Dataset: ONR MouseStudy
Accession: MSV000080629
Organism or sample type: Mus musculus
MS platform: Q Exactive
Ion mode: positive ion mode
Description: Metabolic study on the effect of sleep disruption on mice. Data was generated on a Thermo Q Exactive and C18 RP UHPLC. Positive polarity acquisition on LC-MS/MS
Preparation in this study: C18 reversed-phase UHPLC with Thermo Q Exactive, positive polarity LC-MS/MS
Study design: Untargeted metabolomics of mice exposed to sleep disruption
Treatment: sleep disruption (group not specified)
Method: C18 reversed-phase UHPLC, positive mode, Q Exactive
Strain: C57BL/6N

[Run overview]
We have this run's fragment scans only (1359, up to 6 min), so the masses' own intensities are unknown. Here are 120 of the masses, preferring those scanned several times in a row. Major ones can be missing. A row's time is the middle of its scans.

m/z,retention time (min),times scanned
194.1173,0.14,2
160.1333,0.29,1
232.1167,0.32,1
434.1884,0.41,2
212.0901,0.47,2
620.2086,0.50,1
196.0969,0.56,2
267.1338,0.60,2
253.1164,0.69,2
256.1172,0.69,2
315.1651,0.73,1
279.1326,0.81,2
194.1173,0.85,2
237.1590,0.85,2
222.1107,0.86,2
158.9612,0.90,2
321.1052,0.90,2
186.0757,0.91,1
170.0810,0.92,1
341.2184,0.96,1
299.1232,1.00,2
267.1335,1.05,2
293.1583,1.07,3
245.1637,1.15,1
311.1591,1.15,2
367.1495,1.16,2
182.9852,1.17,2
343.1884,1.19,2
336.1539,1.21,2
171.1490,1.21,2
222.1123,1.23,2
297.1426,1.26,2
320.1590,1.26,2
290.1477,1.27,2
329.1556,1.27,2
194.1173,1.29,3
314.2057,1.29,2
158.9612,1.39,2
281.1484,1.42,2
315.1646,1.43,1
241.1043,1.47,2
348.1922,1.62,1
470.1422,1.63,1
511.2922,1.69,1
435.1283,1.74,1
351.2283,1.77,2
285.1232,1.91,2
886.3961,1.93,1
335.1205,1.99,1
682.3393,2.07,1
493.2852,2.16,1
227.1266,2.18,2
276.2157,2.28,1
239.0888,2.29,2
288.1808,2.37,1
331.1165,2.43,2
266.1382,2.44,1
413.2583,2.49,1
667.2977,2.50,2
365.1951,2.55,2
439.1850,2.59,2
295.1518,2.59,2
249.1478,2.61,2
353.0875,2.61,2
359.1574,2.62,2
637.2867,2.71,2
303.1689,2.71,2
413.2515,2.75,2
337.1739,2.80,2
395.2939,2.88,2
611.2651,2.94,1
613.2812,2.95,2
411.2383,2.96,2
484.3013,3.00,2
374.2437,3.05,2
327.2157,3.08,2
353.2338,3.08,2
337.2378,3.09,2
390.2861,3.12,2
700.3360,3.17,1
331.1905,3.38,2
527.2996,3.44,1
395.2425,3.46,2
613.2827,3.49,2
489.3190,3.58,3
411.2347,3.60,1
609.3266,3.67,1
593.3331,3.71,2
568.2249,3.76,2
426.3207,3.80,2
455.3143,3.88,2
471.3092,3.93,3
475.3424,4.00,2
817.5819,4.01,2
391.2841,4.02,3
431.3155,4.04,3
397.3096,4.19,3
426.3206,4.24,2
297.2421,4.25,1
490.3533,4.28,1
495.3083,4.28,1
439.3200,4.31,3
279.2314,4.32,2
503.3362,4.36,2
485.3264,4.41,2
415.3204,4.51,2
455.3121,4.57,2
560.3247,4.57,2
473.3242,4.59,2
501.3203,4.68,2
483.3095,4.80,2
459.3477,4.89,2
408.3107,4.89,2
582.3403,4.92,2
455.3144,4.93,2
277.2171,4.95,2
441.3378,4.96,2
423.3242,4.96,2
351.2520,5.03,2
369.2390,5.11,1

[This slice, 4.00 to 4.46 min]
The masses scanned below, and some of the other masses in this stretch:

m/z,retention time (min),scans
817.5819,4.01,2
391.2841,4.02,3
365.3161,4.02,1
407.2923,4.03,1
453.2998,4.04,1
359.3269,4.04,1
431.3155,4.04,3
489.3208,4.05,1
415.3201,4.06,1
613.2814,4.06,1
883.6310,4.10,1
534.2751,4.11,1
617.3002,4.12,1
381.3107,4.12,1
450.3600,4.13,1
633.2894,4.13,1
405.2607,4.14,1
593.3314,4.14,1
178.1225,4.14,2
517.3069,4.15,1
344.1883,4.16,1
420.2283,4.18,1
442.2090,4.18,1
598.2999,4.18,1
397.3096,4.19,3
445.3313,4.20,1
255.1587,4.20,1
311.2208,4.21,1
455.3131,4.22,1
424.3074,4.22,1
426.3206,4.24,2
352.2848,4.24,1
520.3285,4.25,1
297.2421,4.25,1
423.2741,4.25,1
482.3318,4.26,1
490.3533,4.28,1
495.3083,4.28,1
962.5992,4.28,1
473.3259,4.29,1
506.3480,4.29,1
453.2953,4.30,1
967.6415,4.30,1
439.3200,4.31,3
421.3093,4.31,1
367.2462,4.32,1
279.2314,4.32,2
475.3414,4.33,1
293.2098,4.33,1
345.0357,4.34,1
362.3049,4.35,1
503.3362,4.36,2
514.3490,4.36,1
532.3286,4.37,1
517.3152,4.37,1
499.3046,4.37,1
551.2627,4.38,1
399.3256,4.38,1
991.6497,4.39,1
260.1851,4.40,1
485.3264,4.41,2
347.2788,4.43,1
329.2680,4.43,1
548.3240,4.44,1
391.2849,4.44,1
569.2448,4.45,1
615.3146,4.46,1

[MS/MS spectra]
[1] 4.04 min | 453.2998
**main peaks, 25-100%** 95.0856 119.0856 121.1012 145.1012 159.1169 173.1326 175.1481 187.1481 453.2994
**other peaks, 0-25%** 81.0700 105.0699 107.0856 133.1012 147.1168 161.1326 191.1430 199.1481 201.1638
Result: Fragment formulas: 187.1481 C14H19+, 175.1481 C13H19+, 173.1326 C13H17+. Composition C29H41O4+; not identified further.

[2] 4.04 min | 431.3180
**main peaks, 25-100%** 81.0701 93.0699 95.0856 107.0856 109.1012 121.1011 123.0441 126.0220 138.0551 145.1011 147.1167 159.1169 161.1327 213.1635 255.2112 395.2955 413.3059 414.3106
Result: Fragments: 413.3059 C27H41O3+, 123.0441 C7H7O2+, 95.0856 C7H11+. Composition C27H43O4+; not identified further. Likely class: Steroids and steroid derivatives.

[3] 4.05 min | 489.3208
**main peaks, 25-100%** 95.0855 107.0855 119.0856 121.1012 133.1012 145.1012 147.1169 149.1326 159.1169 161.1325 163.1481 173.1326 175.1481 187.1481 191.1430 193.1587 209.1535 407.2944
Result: Fragment formulas: 407.2944 C28H39O2+, 193.1587 C13H21O+, 187.1481 C14H19+, 175.1481 C13H19+, 173.1326 C13H17+, 161.1325 C12H17+. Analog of ilexgeninA (CC1CCC2(C(=O)O)CCC3(C)C(=CCC4C5(C)CCC(O)C(C)(C(=O)O)C5CCC43C)C2C1(C)O); mass difference -14.0157, -CH2. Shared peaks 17, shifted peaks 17. Ion C29H45O6+, neutral C29H44O6. The scaffold is a hypothesis.

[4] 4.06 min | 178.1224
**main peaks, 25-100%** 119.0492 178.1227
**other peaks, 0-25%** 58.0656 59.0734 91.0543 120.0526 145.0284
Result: Fragment formulas: 119.0492 C8H7O+, 91.0543 C7H7+, 58.0656 C3H8N+. Composition C11H16NO+; not identified further. Likely class: Benzene and substituted derivatives.
Possible structures for C11H16NO [M]+ (probability):
(3-formylphenyl)methyl-trimethylazanium, C[N+](C)(C)Cc1cccc(C=O)c1 0.34
(2-formylphenyl)methyl-trimethylazanium, C[N+](C)(C)Cc1ccccc1C=O 0.27
trimethyl(phenacyl)azanium, C[N+](C)(C)CC(=O)c1ccccc1 0.16
(4-formylphenyl)methyl-trimethylazanium, C[N+](C)(C)Cc1ccc(C=O)cc1 0.04
something else 0.19

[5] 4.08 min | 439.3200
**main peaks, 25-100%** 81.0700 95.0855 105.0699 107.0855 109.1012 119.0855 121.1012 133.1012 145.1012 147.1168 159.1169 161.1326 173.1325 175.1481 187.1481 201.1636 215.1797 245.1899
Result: Assigned product ions: 161.1326 C12H17+, 107.0855 C8H11+, 95.0855 C7H11+. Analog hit: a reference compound | CC(=CCCC(C)C1CCC2(C)C3=CCC4C(C)(C)C(=O)CCC4(C)C3CCC12C)C(=O)O | [M+H-H2O]+ | delta +1.9793 | +O -CH2. (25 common, 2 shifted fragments) That gives C29H43O3+. Treat the relationship as a lead only.

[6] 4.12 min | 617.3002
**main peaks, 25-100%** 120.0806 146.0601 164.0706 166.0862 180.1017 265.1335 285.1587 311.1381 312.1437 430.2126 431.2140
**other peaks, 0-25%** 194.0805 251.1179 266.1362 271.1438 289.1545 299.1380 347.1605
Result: Fragment formulas: 430.2126 C26H28N3O3+, 311.1381 C18H19N2O3+. Likely formula C34H40N4O7 ([M+H]+, ion C34H41N4O7+).
Possible structures for C34H40N4O7 [M+H]+ (probability):
C=CC1=C(C)C(Cc2[nH]c(C3c4[nH]c(Cc5[nH]c(C=O)c(C)c5CC)c(C)c4C(O)C3C(=O)O)c(CCC(=O)O)c2C)NC1=O (in silico) 0.11
something else 0.89

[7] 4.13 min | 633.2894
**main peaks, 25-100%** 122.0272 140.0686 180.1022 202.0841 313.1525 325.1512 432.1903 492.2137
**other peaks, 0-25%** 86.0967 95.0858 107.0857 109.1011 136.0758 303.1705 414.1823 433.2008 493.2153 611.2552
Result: Fragments with one fitting formula: 109.1011 C8H13+, 107.0857 C8H11+, 95.0858 C7H11+, 86.0967 C5H12N+. No confident formula. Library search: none.

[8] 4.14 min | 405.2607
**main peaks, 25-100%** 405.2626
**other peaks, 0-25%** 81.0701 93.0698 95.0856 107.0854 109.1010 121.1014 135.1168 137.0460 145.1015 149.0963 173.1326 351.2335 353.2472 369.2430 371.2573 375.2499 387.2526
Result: Precursor loses CH2O to 375.2499. Likely formula C24H36O5 ([M+H]+, ion C24H37O5+). Likely class: Steroids and steroid derivatives. A better scan would help confirm this.
Possible structures for C24H36O5 [M+H]+ (probability):
6,7-diketolithocholic acid, CC(CCC(=O)O)C1CCC2C3C(=O)C(=O)C4CC(O)CCC4(C)C3CCC12C 0.04
CC(CCC(=O)O)C1CCC2C3CCC4CC(O)C(=O)C(=O)C4(C)C3CCC12C 0.03
2beta,3beta-Dihydroxy-6-oxo-5alpha-chol-7-en-24-oic acid, CC(CCC(=O)O)C1CCC2C3=CC(=O)C4CC(O)C(O)CC4(C)C3CCC21C 0.03
something else 0.90

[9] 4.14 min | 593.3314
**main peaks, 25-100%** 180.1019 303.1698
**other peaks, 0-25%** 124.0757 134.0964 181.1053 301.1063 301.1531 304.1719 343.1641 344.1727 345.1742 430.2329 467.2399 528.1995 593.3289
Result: Assigned product ions: 303.1698 C17H23N2O3+, 180.1019 C10H14NO2+. [M+H]+ of C33H44N4O6; best candidate, uncertain: Urobilinogen, CCC1=C(C)C(Cc2[nH]c(Cc3[nH]c(CC4NC(=O)C(C)=C4CC)c(C)c3CCC(=O)O)c(CCC(=O)O)c2C)NC1=O. Likely class: Tetrapyrroles and derivatives.
Possible structures for C33H44N4O6 [M+H]+ (probability):
Urobilinogen, CCC1=C(C)C(Cc2[nH]c(Cc3[nH]c(CC4NC(=O)C(C)=C4CC)c(C)c3CCC(=O)O)c(CCC(=O)O)c2C)NC1=O 0.62
CCC1=C(C)C(Cc2[nH]c(Cc3[nH]c(CC4NC(=O)C(CC)=C4C)c(C)c3CCC(=O)O)c(CCC(=O)O)c2C)NC1=O 0.06
something else 0.32

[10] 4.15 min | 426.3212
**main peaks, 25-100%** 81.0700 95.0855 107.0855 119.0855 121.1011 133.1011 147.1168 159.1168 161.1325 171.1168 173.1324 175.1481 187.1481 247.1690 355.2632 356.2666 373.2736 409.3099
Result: Assigned product ions: 355.2632 C24H35O2+, 171.1168 C13H15+, 107.0855 C8H11+. Likely formula C24H40O5 ([M+NH4]+, ion C24H44NO5+). Likely class: Steroids and steroid derivatives.

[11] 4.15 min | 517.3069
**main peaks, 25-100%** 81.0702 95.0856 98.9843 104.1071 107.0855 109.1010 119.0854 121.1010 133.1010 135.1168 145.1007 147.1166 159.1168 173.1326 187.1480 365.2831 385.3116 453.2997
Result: Fragments with one fitting formula: 159.1168 C12H15+, 109.1010 C8H13+, 104.1071 C5H14NO+, 95.0856 C7H11+, 81.0702 C6H9+. Commonly read as 104.1071 (choline), though other structures fit. No confident formula. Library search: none.

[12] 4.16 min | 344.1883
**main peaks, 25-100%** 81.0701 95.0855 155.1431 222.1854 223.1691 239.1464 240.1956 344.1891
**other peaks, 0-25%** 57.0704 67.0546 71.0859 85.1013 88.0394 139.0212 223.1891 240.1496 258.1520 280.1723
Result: Precursor loses CH2O2 + H2O to 280.1723. Peaks explained: 240.1956 C14H26NO2+, 239.1464 C14H23OS+, 223.1691 C14H23O2+, 222.1854 C14H24NO+, 155.1431 C10H19O+, 95.0855 C7H11+. Likely formula C17H29NO4S ([M+H]+, ion C17H30NO4S+). Likely class: Carboxylic acids and derivatives.

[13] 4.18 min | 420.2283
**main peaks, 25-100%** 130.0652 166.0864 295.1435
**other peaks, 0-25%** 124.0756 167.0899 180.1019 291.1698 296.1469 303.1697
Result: Fragment formulas: 295.1435 C18H19N2O2+, 180.1019 C10H14NO2+, 166.0864 C9H12NO2+, 130.0652 C9H8N+. Best ion formula, uncertain: C25H30N3O3+.

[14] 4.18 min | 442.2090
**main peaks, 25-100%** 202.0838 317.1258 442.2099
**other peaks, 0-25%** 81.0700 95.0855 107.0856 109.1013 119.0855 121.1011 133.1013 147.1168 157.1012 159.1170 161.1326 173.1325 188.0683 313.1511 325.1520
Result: Peaks explained: 317.1258 C18H18N2NaO2+, 202.0838 C10H13NNaO2+. Best ion formula, uncertain: C25H29N3NaO3+.

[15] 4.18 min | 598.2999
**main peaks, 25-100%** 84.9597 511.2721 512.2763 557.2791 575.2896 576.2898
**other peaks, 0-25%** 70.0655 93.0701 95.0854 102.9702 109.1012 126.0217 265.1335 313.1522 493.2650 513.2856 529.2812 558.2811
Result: Fragments with one fitting formula: 109.1012 C8H13+, 95.0854 C7H11+, 93.0701 C7H9+, 70.0655 C4H8N+. No confident formula. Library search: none.

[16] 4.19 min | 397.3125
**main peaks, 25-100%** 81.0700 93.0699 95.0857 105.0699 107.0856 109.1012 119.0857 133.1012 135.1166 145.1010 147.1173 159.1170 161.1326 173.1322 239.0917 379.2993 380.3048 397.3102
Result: Fragments: 159.1170 C12H15+, 109.1012 C8H13+. Composition C27H41O2+; not identified further. Likely class: Steroids and steroid derivatives.

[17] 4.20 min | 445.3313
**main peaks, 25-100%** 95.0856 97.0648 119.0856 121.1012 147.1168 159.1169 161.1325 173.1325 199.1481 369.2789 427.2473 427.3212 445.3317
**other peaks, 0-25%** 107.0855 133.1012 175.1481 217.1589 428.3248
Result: Assigned ions: 427.3212 C28H43O3+, 369.2789 C25H37O2+, 199.1481 C15H19+, 173.1325 C13H17+, 159.1169 C12H15+, 97.0648 C6H9O+. Likely formula C28H44O4 ([M+H]+, ion C28H45O4+).

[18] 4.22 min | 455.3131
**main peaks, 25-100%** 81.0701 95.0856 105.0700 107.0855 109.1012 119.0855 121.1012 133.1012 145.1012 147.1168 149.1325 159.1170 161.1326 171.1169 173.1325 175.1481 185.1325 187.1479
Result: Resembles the [M+H-H2O]+ spectrum of enoxolone (CC1(C(=O)O)CCC2(C)CCC3(C)C(=CC(=O)C4C5(C)CCC(O)C(C)(C)C5CCC43C)C2C1, m/z 453.3363); the precursor differs by +O -CH2. (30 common, 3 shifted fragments) That gives C29H43O4+. Treat the relationship as a lead only.

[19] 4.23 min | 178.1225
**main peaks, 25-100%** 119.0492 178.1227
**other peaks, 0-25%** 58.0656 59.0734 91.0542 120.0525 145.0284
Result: Composition C11H16NO+; not identified further. Likely class: Benzene and substituted derivatives.
Possible structures for C11H16NO [M]+ (probability):
(3-formylphenyl)methyl-trimethylazanium, C[N+](C)(C)Cc1cccc(C=O)c1 0.34
(2-formylphenyl)methyl-trimethylazanium, C[N+](C)(C)Cc1ccccc1C=O 0.27
trimethyl(phenacyl)azanium, C[N+](C)(C)CC(=O)c1ccccc1 0.16
(4-formylphenyl)methyl-trimethylazanium, C[N+](C)(C)Cc1ccc(C=O)cc1 0.04
something else 0.19

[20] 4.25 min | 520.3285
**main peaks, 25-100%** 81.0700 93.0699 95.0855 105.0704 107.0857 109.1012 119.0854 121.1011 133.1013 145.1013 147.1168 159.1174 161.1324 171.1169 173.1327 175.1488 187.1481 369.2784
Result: Fragments with one fitting formula: 173.1327 C13H17+, 145.1013 C11H13+, 107.0857 C8H11+, 95.0855 C7H11+, 81.0700 C6H9+. Candidate ion formulas, none certain: C29H46NO7+ 0.30. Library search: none.

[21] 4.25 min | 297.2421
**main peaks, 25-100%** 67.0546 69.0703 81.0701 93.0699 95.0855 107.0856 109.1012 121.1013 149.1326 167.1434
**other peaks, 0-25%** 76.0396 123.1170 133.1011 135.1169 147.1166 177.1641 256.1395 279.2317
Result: Precursor loses H2O to 279.2317. Fragment formulas: 149.1326 C11H17+, 109.1012 C8H13+, 107.0856 C8H11+, 95.0855 C7H11+, 81.0701 C6H9+, 67.0546 C5H7+. Tentatively the lipid FA 18:1;O2 (C18H34O4, [M+H-H2O]+).

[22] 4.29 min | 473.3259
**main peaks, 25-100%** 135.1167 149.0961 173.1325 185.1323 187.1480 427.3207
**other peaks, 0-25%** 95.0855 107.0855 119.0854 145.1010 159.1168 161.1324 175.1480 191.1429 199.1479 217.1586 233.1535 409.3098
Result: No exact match. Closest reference: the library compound, C=C(C)C1CCC2(C(=O)O)CCC3(C)C(CCC4C5(C)CCC(=O)C(C)(C)C5C(O)CC43C)C12 ([M+H]+ 471.3469), shifted by +1.9793 (+O -CH2). 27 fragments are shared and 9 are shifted. So [M+H]+ of C29H44O5. The formula is firmer than the structure.

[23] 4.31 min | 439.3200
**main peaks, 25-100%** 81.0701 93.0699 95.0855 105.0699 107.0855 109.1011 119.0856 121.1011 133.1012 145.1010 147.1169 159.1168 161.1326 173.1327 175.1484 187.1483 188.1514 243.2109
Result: Assigned product ions: 243.2109 C18H27+, 187.1483 C14H19+, 107.0855 C8H11+, 95.0855 C7H11+. Best ion formula, uncertain: C29H43O3+.

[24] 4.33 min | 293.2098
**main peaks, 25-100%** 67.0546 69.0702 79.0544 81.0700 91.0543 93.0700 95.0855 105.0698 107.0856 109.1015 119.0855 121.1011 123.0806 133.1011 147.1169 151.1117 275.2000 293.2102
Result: Peaks explained: 275.2000 C18H27O2+, 95.0855 C7H11+, 93.0700 C7H9+, 81.0700 C6H9+. Composition C18H29O3+; not identified further. Likely class: Fatty Acyls.

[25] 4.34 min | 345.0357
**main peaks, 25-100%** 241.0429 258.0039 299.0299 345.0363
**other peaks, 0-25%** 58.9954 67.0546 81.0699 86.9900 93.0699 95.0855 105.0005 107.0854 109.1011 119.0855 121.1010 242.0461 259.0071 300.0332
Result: Fragments: 299.0299 C15H11N2OS2+, 258.0039 C13H8NOS2+, 241.0429 C13H9N2OS+, 105.0005 C3H5O2S+, 86.9900 C3H3OS+, 58.9954 C2H3S+. Likely formula C16H12N2O3S2 ([M+H]+, ion C16H13N2O3S2+).
Possible structures for C16H12N2O3S2 [M+H]+ (probability):
O=C(O)C1CSC(C2=NC3=CC(C=c4cc(O)ccc4=C3)S2)=N1 0.08
COc1ccc2c(ccc3nc(C4=NC(C(=O)O)CS4)sc32)c1 (in silico) 0.05
something else 0.87

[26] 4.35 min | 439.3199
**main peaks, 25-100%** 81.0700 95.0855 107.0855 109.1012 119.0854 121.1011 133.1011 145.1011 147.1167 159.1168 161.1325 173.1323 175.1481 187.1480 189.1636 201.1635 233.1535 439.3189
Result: Peaks explained: 187.1480 C14H19+, 173.1323 C13H17+, 145.1011 C11H13+, 95.0855 C7H11+. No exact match. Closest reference: a known compound, CC(=CCCC(C)C1CCC2(C)C3=CCC4C(C)(C)C(=O)CCC4(C)C3CCC12C)C(=O)O ([M+H]+ 455.3520), shifted by -16.0313 (-CH4). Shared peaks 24, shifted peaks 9. So [M+H]+ of C29H42O3. The formula is firmer than the structure.

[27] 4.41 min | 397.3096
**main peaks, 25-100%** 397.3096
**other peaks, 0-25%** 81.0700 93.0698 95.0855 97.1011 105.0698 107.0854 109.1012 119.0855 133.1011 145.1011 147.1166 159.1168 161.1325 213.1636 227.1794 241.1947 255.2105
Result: Assigned ions: 159.1168 C12H15+, 81.0700 C6H9+. Composition C27H41O2+; not identified further. Likely class: Steroids and steroid derivatives.

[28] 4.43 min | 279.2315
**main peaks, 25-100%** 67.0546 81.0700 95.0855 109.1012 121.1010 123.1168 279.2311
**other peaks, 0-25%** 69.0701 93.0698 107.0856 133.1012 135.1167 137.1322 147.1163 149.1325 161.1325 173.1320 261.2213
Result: Appears at about the same time as scan 21, and the two masses fit one molecule, C18H34O4, as [M+H-H2O]+ there and [M+H-2H2O]+ here. So this ion is probably C18H31O2+.

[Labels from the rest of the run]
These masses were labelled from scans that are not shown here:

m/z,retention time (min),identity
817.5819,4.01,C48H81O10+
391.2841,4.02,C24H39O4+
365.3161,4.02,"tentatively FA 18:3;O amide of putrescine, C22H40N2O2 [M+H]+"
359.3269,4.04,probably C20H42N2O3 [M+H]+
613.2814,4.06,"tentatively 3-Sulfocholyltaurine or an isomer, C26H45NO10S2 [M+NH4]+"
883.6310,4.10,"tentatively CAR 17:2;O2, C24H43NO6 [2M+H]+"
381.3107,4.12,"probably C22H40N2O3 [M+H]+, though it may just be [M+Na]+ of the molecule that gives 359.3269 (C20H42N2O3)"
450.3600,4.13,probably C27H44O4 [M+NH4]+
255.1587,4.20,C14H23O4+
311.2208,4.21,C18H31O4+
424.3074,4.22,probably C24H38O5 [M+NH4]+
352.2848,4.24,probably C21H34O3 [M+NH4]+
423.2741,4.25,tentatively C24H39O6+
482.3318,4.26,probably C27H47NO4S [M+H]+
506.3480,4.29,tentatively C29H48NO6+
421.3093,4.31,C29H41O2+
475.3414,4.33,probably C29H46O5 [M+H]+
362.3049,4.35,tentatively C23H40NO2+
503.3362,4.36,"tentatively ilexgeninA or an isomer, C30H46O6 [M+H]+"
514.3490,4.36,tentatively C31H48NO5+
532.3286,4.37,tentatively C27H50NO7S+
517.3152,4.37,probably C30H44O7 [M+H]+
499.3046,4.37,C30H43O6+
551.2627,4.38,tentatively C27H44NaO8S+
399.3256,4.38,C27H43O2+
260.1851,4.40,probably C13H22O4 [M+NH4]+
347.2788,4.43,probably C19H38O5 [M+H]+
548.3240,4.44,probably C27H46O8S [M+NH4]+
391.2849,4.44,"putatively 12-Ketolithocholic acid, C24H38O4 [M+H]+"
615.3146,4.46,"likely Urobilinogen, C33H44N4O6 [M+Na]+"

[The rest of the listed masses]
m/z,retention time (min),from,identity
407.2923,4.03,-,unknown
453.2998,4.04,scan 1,C29H41O4+
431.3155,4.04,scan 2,C27H43O4+
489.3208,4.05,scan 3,C29H45O6+
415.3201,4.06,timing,probably [M+H-H2O]+ of the molecule that gives 450.3600 (C27H44O4)
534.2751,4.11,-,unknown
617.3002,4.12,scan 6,probably C34H40N4O7 [M+H]+
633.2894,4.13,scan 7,unknown
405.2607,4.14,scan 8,probably C24H36O5 [M+H]+
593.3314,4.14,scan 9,"tentatively Urobilinogen, C33H44N4O6 [M+H]+"
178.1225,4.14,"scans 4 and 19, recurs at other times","C11H16NO+ (perhaps background, or a peak's tail)"
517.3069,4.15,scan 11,unknown
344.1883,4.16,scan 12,probably C17H29NO4S [M+H]+
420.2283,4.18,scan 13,tentatively C25H30N3O3+
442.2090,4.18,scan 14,tentatively C25H29N3NaO3+
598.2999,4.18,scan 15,unknown
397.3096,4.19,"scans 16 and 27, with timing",probably [M+H-2H2O]+ of the molecule that gives 450.3600 (C27H44O4)
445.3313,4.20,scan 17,probably C28H44O4 [M+H]+
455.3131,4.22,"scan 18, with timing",probably [M+H-H2O]+ of the molecule that gives 473.3259 (C29H44O5)
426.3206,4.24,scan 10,probably C24H40O5 [M+NH4]+
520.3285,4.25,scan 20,unknown
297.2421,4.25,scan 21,"tentatively FA 18:1;O2, C18H34O4 [M+H-H2O]+"
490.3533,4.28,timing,probably [M+NH4]+ of the molecule that gives 473.3259 (C29H44O5)
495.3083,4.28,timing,probably [M+Na]+ of the molecule that gives 473.3259 (C29H44O5)
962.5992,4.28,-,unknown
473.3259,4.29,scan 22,probably C29H44O5 [M+H]+
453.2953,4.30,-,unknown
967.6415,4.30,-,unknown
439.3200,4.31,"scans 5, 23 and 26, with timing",probably [M+H-2H2O]+ of the molecule that gives 475.3414 (C29H46O5)
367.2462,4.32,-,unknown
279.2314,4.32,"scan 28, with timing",probably [M+H-2H2O]+ of the molecule that gives 297.2421 (tentatively FA 18:1;O2)
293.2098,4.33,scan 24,C18H29O3+
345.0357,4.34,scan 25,probably C16H12N2O3S2 [M+H]+
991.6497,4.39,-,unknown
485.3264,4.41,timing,probably [M+H-H2O]+ of the molecule that gives 503.3362 (tentatively ilexgeninA or an isomer)
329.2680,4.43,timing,probably [M+H-H2O]+ of the molecule that gives 347.2788 (C19H38O5)
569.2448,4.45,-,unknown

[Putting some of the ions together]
- At 4.13 min, 3 masses probably come from one molecule, C27H44O4: 450.3600 [M+NH4]+, 415.3201 [M+H-H2O]+ and 397.3096 [M+H-2H2O]+.
- At 4.25 min, 2 masses probably come from one molecule, tentatively FA 18:1;O2 (C18H34O4): 297.2421 [M+H-H2O]+ and 279.2314 [M+H-2H2O]+.
- At 4.29 min, 4 masses probably come from one molecule, C29H44O5: 473.3259 [M+H]+, 495.3083 [M+Na]+, 490.3533 [M+NH4]+ and 455.3131 [M+H-H2O]+.
- At 4.33 min, 2 masses probably come from one molecule, C29H46O5: 475.3414 [M+H]+ and 439.3200 [M+H-2H2O]+.
- At 4.36 min, 2 masses probably come from one molecule, tentatively ilexgeninA or an isomer (C30H46O6): 503.3362 [M+H]+ and 485.3264 [M+H-H2O]+.
- At 4.43 min, 2 masses probably come from one molecule, C19H38O5: 347.2788 [M+H]+ and 329.2680 [M+H-H2O]+.